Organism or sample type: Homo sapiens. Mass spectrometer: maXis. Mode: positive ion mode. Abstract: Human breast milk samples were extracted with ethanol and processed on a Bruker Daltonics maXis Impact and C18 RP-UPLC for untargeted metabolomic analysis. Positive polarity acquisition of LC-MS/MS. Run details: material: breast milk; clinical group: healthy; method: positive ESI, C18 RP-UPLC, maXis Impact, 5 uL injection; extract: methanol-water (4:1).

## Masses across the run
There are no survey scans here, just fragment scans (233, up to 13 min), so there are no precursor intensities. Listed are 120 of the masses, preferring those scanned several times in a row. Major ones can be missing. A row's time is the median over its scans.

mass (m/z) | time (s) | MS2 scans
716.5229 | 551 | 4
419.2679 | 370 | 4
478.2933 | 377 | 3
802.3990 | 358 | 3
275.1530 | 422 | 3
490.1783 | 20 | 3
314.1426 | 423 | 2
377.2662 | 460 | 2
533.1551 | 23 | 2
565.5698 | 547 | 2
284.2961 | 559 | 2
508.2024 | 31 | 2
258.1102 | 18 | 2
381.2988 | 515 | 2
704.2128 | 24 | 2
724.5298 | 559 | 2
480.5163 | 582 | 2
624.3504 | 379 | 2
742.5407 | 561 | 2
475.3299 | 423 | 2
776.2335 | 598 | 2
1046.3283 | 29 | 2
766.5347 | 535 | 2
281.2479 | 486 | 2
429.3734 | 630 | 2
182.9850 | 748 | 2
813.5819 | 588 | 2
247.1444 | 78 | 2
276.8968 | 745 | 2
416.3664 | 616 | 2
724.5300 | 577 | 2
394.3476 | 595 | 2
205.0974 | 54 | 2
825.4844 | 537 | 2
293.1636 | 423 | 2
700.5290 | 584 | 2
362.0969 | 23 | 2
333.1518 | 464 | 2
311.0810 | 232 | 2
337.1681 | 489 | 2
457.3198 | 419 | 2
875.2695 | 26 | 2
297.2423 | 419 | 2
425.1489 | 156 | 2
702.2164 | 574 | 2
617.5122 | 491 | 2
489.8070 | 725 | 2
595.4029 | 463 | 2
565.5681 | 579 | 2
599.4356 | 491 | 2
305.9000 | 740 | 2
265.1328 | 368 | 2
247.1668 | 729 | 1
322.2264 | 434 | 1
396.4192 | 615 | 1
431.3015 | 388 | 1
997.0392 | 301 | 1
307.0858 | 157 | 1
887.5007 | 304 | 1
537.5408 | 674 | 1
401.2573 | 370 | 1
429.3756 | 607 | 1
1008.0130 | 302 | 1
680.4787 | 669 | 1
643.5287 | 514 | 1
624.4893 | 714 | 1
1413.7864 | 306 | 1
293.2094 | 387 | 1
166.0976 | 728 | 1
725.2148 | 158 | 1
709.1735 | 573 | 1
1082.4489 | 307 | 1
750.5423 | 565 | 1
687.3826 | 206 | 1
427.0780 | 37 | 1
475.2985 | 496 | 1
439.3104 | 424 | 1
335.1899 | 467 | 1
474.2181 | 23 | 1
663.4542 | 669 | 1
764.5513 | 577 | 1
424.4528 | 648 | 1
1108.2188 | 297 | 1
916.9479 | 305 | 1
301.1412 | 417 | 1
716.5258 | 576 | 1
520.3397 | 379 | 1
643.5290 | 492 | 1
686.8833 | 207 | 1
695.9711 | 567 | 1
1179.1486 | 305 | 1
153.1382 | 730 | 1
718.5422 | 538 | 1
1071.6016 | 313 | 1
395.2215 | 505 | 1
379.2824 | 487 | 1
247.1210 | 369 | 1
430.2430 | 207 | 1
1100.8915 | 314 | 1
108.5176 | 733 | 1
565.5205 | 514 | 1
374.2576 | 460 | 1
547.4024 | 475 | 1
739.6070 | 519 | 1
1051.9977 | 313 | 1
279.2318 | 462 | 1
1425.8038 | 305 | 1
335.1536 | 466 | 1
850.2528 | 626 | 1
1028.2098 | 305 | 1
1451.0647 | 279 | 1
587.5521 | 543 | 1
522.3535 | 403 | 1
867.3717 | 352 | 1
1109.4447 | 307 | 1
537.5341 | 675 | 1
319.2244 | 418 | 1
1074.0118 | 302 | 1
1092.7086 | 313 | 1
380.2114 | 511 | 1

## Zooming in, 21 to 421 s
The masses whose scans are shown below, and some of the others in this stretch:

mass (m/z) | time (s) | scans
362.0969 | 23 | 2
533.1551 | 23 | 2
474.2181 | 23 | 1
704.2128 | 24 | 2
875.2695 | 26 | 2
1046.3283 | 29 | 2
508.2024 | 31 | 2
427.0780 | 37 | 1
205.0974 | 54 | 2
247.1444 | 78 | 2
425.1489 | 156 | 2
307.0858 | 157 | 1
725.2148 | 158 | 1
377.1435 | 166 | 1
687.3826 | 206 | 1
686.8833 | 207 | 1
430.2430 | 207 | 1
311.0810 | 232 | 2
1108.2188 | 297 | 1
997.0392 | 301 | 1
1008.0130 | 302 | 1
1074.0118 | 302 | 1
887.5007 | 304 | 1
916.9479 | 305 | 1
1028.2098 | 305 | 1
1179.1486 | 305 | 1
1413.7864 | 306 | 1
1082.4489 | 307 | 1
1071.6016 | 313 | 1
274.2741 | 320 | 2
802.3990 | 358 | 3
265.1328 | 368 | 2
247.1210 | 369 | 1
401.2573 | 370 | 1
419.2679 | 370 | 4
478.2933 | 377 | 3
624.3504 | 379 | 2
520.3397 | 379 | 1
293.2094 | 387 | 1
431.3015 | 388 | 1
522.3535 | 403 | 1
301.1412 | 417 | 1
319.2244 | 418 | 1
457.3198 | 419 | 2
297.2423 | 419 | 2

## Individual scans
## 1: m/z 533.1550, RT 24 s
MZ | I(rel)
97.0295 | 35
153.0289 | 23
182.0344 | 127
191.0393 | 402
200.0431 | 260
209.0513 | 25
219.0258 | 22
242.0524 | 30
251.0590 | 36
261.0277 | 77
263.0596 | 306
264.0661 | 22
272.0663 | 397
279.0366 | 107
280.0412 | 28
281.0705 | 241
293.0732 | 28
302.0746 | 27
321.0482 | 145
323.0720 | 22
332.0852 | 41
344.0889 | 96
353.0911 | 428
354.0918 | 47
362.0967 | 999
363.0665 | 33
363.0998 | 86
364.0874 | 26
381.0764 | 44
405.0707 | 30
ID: Precursor loses C6H12O6 to 353.0911. Ranked ion formulas (unconfirmed): C20H29N4O11S+ 0.16. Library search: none.

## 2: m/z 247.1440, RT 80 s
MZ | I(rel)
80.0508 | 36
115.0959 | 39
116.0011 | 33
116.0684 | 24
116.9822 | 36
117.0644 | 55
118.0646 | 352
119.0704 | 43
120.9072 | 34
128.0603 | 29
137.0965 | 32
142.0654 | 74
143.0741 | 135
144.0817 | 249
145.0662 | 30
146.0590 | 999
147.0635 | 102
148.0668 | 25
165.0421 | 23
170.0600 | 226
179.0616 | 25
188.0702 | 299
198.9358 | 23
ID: Composition C14H19N2O2+; not identified further. This scan alone may not settle the call. Confidence 0.97.
Peak assignments: 188.0702 C11H10NO2+; 170.0600 C11H8NO+; 144.0817 C10H10N+; 143.0741 C10H9N+•; 142.0654 C10H8N+; 118.0646 C8H8N+

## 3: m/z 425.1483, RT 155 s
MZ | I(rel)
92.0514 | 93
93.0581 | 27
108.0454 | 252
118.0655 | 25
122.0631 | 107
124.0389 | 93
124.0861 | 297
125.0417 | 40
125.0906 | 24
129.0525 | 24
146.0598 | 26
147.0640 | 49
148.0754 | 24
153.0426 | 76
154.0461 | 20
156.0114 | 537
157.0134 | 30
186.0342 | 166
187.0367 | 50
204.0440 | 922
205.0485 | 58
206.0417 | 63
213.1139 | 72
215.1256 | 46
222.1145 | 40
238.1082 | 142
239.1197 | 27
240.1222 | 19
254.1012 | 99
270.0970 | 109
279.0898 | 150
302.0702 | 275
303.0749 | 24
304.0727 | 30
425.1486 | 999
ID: C18H25N4O6S+; most likely C18H24N4O6S as [M+H]+. No structure assigned. Confidence 0.89.
Peak assignments: 425.1486 C18H25N4O6S+ precursor; 302.0702 C12H16NO6S+; 279.0898 C11H19O6S+; 270.0970 C12H16NO6+; 238.1082 C12H16NO4+; 213.1139 C12H13N4+; 206.0417 C5H8N3O6+; 156.0114 C6H6NO2S+; 124.0389 C6H6NO2+; 122.0631 C4H12NOS+; 108.0454 C6H6NO+
Chance of each structure for C18H24N4O6S [M+H]+: Cc1cc(C)nc(NS(=O)(=O)c2ccc(NC3OC(C)C(O)C(O)C3O)cc2)n1 (in silico), p=0.22; none of these, p=0.78

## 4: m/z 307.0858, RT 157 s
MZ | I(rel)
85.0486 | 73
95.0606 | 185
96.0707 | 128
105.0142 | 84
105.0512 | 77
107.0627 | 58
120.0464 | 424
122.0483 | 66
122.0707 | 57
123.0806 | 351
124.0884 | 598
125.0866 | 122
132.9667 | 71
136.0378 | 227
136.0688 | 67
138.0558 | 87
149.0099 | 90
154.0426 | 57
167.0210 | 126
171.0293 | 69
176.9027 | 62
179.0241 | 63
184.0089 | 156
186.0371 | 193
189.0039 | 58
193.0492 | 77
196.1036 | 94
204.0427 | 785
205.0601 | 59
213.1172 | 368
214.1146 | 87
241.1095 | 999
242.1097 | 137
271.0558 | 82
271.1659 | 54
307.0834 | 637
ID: Ranked ion formulas (unconfirmed): C13H15N4O3S+ 0.53. If right, neutral C13H14N4O3S, [M+H]+. If C13H15N4O3S+: assigned product ions: 241.1095 C13H13N4O+, 205.0601 C10H9N2O3+, 186.0371 C11H8NS+, 167.0210 C5H3N4O3+, 154.0426 C6H8N3S+, 138.0558 C7H8NO2+, 123.0806 C8H11O+, 122.0707 C6H8N3+, 95.0606 C5H7N2+. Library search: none. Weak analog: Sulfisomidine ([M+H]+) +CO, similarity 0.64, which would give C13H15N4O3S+.

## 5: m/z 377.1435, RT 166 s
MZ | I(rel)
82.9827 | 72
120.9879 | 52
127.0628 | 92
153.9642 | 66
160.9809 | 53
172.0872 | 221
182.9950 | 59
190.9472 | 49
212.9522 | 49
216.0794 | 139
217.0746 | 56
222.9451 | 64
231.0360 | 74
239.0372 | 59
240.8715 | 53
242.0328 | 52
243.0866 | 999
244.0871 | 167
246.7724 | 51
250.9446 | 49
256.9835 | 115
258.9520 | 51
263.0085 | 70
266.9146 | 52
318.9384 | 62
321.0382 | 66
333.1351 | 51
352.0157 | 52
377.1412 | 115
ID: [M+H]+ of C17H20N4O6; best candidate, uncertain: Riboflavin, Cc1cc2nc3c(=O)[nH]c(=O)nc-3n(CC(O)C(O)C(O)CO)c2cc1C. Confidence 0.58.
Peak assignments: 243.0866 C11H15O6+; 231.0360 C6H7N4O6+; 216.0794 C13H12O3+•; 172.0872 C10H10N3+
Chance of each structure for C17H20N4O6 [M+H]+: Riboflavin, Cc1cc2nc3c(=O)[nH]c(=O)nc-3n(CC(O)C(O)C(O)CO)c2cc1C, p=0.58; none of these, p=0.42

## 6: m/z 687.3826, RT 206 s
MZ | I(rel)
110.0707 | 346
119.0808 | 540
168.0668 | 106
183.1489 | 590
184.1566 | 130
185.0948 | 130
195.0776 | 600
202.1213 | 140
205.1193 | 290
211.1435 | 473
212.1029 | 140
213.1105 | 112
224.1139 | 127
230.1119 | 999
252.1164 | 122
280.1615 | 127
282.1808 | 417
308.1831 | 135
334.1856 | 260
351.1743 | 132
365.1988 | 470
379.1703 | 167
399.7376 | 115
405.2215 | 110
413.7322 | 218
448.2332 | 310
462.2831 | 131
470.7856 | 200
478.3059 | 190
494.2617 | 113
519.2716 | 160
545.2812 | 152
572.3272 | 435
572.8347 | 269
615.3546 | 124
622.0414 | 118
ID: Low-mass fragments fit 119.0808 C4H11N2O2+, 110.0707 C5H8N3+. No confident formula. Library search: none.

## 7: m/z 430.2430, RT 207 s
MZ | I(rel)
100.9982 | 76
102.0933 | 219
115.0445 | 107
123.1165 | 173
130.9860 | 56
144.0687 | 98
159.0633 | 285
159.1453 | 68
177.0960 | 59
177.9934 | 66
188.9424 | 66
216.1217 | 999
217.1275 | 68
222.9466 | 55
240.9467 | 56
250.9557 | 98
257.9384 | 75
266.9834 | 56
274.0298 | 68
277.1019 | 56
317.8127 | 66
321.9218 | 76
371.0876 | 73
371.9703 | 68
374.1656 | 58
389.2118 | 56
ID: Ion formula probably C21H36NO8+.

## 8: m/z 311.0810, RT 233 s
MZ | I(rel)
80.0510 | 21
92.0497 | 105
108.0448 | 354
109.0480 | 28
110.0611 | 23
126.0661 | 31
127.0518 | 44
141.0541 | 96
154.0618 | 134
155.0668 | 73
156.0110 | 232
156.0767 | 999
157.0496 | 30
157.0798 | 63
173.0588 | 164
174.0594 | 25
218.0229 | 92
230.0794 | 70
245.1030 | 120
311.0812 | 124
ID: Likely Sulfadimethoxine, COc1cc(NS(=O)(=O)c2ccc(N)cc2)nc(OC)n1 (C12H14N4O4S, [M+H]+). Confidence 0.78.
Peak assignments: 311.0812 C12H15N4O4S+ precursor; 245.1030 C12H13N4O2+; 218.0229 C6H8N3O4S+ from *S(=O)(=O)Nc1cc(OC)nc(OC)n1; 173.0588 C9H7N3O+•; 156.0767 C6H10N3O2+ from *Nc1cc(OC)nc(OC)n1; 156.0110 C6H6NO2S+ from *S(=O)(=O)c1ccc(N)cc1; 154.0618 C6H8N3O2+ from *Nc1cc(OC)nc(OC)n1; 141.0541 C7H9O3+; 108.0448 C6H6NO+; 92.0497 C6H6N+ from *c1ccc(N)cc1
Chance of each structure for C12H14N4O4S [M+H]+: Sulfadimethoxine, COc1cc(NS(=O)(=O)c2ccc(N)cc2)nc(OC)n1, p=0.78; sulphamoprine, COc1cc(OC)nc(NS(=O)(=O)c2ccc(N)cc2)n1, p=0.09; Sulfadoxine, COc1ncnc(NS(=O)(=O)c2ccc(N)cc2)c1OC, p=0.05; none of these, p=0.08

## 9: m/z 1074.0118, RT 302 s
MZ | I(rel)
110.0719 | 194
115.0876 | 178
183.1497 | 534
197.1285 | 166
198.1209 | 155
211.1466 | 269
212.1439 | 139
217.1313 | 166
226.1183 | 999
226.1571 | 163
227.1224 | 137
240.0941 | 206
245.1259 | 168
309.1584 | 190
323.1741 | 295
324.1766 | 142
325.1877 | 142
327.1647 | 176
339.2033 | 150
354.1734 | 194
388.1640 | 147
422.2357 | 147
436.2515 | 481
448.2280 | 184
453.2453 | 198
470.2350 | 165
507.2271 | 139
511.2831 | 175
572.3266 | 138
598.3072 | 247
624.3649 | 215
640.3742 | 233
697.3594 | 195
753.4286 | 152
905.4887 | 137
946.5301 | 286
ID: Low-mass fragments fit 115.0876 C5H11N2O+. No confident formula. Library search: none.

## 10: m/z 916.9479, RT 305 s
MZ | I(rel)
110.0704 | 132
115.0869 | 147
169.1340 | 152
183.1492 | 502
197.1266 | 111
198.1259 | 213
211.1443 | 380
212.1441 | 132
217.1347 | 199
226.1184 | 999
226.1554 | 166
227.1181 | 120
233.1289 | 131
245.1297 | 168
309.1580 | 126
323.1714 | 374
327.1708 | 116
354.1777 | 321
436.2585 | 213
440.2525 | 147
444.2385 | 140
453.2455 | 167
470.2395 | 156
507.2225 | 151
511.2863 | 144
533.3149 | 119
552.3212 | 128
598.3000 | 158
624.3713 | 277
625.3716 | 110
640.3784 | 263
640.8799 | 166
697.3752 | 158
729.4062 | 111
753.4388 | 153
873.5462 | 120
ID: Low-mass fragments fit 169.1340 C9H17N2O+, 115.0869 C5H11N2O+. No confident formula. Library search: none.

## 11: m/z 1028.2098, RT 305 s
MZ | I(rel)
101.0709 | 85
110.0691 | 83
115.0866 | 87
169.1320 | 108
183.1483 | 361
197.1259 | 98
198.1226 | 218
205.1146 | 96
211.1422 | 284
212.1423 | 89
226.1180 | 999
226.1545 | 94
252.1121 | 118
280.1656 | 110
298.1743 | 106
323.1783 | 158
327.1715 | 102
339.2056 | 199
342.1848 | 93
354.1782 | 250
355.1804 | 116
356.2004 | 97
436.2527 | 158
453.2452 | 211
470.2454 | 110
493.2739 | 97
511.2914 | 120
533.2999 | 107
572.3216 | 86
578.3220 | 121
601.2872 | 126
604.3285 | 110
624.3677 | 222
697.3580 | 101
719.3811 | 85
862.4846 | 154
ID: Low-mass fragments fit 115.0866 C5H11N2O+, 101.0709 C4H9N2O+. No confident formula. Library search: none.

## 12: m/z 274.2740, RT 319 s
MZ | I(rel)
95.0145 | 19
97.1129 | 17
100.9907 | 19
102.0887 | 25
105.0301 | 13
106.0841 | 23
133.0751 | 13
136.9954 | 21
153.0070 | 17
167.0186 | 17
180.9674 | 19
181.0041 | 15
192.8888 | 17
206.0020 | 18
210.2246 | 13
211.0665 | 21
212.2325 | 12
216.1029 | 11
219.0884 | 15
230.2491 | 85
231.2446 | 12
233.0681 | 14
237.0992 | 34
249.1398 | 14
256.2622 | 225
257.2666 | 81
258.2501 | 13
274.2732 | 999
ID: C16H36NO2+; most likely C16H35NO2 as [M+H]+. No structure assigned.

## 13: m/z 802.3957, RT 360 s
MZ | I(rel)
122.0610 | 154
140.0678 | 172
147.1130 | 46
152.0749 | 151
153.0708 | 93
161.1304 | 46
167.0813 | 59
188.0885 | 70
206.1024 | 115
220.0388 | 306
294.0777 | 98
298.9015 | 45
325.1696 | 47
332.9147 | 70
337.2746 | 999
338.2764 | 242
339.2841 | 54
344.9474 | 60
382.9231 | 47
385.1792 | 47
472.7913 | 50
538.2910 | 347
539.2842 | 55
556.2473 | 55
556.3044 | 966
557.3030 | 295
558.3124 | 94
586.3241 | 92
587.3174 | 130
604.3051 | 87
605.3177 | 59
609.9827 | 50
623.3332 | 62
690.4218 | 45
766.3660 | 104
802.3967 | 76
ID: Low-mass fragments fit 153.0708 C12H9+, 122.0610 C7H8NO+. No confident formula. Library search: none.

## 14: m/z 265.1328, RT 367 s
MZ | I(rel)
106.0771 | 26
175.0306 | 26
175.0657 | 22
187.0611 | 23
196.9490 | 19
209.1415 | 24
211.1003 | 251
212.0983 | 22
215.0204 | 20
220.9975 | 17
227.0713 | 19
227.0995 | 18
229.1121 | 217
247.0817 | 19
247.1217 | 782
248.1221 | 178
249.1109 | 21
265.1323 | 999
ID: Ion formula probably C17H17N2O+. This scan alone may not settle the call.

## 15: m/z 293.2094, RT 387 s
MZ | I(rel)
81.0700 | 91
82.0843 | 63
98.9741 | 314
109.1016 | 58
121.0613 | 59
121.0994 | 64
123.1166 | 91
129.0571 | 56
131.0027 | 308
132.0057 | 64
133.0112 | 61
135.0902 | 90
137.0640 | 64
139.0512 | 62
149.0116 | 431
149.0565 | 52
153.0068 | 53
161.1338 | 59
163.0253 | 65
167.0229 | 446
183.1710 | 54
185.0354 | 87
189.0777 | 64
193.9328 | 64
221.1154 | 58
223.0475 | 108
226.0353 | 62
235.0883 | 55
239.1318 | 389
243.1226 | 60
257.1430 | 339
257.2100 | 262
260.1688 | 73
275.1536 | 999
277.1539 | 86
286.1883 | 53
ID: Ion formula probably C18H29O3+. This scan alone may not settle the call. Some main peaks are unassigned, so the spectrum may be mixed.

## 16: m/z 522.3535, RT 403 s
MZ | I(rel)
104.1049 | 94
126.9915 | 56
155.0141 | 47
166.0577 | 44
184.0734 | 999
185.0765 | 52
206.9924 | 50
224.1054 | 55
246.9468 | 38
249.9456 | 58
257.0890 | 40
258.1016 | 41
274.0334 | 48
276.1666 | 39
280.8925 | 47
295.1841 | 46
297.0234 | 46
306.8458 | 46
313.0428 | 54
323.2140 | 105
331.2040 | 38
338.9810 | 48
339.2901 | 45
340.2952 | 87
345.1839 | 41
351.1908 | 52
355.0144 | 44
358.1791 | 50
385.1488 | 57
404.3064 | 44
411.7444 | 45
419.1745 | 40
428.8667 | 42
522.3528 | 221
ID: Ion formula probably C26H53NO7P+. Confidence 0.59.
Peak assignments: 522.3528 C26H53NO7P+ precursor; 339.2901 C21H39O3+; 224.1054 C8H19NO4P+; 184.0734 C5H15NO4P+

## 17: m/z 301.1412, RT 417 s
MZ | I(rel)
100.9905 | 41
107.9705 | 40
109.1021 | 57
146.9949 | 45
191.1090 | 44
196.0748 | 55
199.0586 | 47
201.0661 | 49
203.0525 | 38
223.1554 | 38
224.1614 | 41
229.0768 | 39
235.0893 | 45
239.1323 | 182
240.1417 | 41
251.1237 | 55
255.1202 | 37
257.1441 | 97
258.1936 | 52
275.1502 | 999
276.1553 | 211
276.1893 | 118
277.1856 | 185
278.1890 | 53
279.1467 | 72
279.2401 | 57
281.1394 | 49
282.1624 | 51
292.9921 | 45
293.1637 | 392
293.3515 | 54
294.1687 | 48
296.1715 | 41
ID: Composition C16H22NaO4+; not identified further. This ion alone may not settle the call. Some main peaks are unassigned, so the spectrum may be mixed.

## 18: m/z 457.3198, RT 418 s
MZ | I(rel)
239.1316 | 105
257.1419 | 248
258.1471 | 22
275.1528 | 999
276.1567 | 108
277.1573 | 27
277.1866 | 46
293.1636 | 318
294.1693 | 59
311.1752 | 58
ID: Ranked ion formulas (unconfirmed): C24H46N2O4P+ 0.19. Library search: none.

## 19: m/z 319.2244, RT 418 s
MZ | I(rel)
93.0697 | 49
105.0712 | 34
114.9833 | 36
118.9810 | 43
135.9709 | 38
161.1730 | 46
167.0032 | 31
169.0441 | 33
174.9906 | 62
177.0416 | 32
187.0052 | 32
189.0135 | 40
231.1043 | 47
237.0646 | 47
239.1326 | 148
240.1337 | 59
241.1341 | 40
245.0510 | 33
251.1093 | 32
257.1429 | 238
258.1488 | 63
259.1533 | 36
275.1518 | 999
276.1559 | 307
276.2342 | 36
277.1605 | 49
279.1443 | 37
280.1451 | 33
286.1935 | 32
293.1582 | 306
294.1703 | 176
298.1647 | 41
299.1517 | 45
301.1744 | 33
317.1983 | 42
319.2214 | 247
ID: Composition C18H32NaO3+; not identified further. This ion alone may not settle the call. Some main peaks are unassigned, so the spectrum may be mixed.

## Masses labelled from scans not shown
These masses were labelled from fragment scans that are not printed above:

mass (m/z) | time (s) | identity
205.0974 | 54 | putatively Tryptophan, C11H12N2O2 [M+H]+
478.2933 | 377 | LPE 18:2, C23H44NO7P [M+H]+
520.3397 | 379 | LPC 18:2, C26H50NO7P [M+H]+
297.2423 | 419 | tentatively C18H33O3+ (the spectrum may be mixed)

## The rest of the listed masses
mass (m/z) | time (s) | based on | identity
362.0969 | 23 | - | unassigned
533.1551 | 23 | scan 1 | unassigned
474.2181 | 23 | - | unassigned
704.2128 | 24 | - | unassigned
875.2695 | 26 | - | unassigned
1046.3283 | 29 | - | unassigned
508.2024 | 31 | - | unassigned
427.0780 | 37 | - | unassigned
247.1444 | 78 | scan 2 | probably C14H19N2O2+
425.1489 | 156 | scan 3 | probably C18H24N4O6S [M+H]+
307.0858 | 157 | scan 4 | unassigned
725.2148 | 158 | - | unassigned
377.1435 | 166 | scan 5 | tentatively Riboflavin, C17H20N4O6 [M+H]+
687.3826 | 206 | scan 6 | unassigned
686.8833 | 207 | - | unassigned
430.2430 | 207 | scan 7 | tentatively C21H36NO8+
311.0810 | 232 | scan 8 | likely Sulfadimethoxine, C12H14N4O4S [M+H]+, often an added standard
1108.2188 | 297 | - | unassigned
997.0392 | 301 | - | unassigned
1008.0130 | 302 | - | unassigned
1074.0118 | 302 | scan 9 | unassigned
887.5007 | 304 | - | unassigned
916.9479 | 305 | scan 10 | unassigned
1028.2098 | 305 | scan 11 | unassigned
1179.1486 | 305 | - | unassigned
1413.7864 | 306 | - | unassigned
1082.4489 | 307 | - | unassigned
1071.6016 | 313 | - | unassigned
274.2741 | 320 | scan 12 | probably C16H35NO2 [M+H]+
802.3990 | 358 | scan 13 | unassigned
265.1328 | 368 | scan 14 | tentatively C17H17N2O+
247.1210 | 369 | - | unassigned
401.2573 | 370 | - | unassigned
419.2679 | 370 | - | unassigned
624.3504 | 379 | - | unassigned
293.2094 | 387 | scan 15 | tentatively C18H29O3+ (the spectrum may be mixed)
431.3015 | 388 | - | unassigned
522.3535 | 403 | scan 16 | tentatively C26H53NO7P+
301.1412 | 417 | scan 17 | probably C16H22NaO4+ (the spectrum may be mixed)
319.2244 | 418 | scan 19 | probably C18H32NaO3+ (the spectrum may be mixed)
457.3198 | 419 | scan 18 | unassigned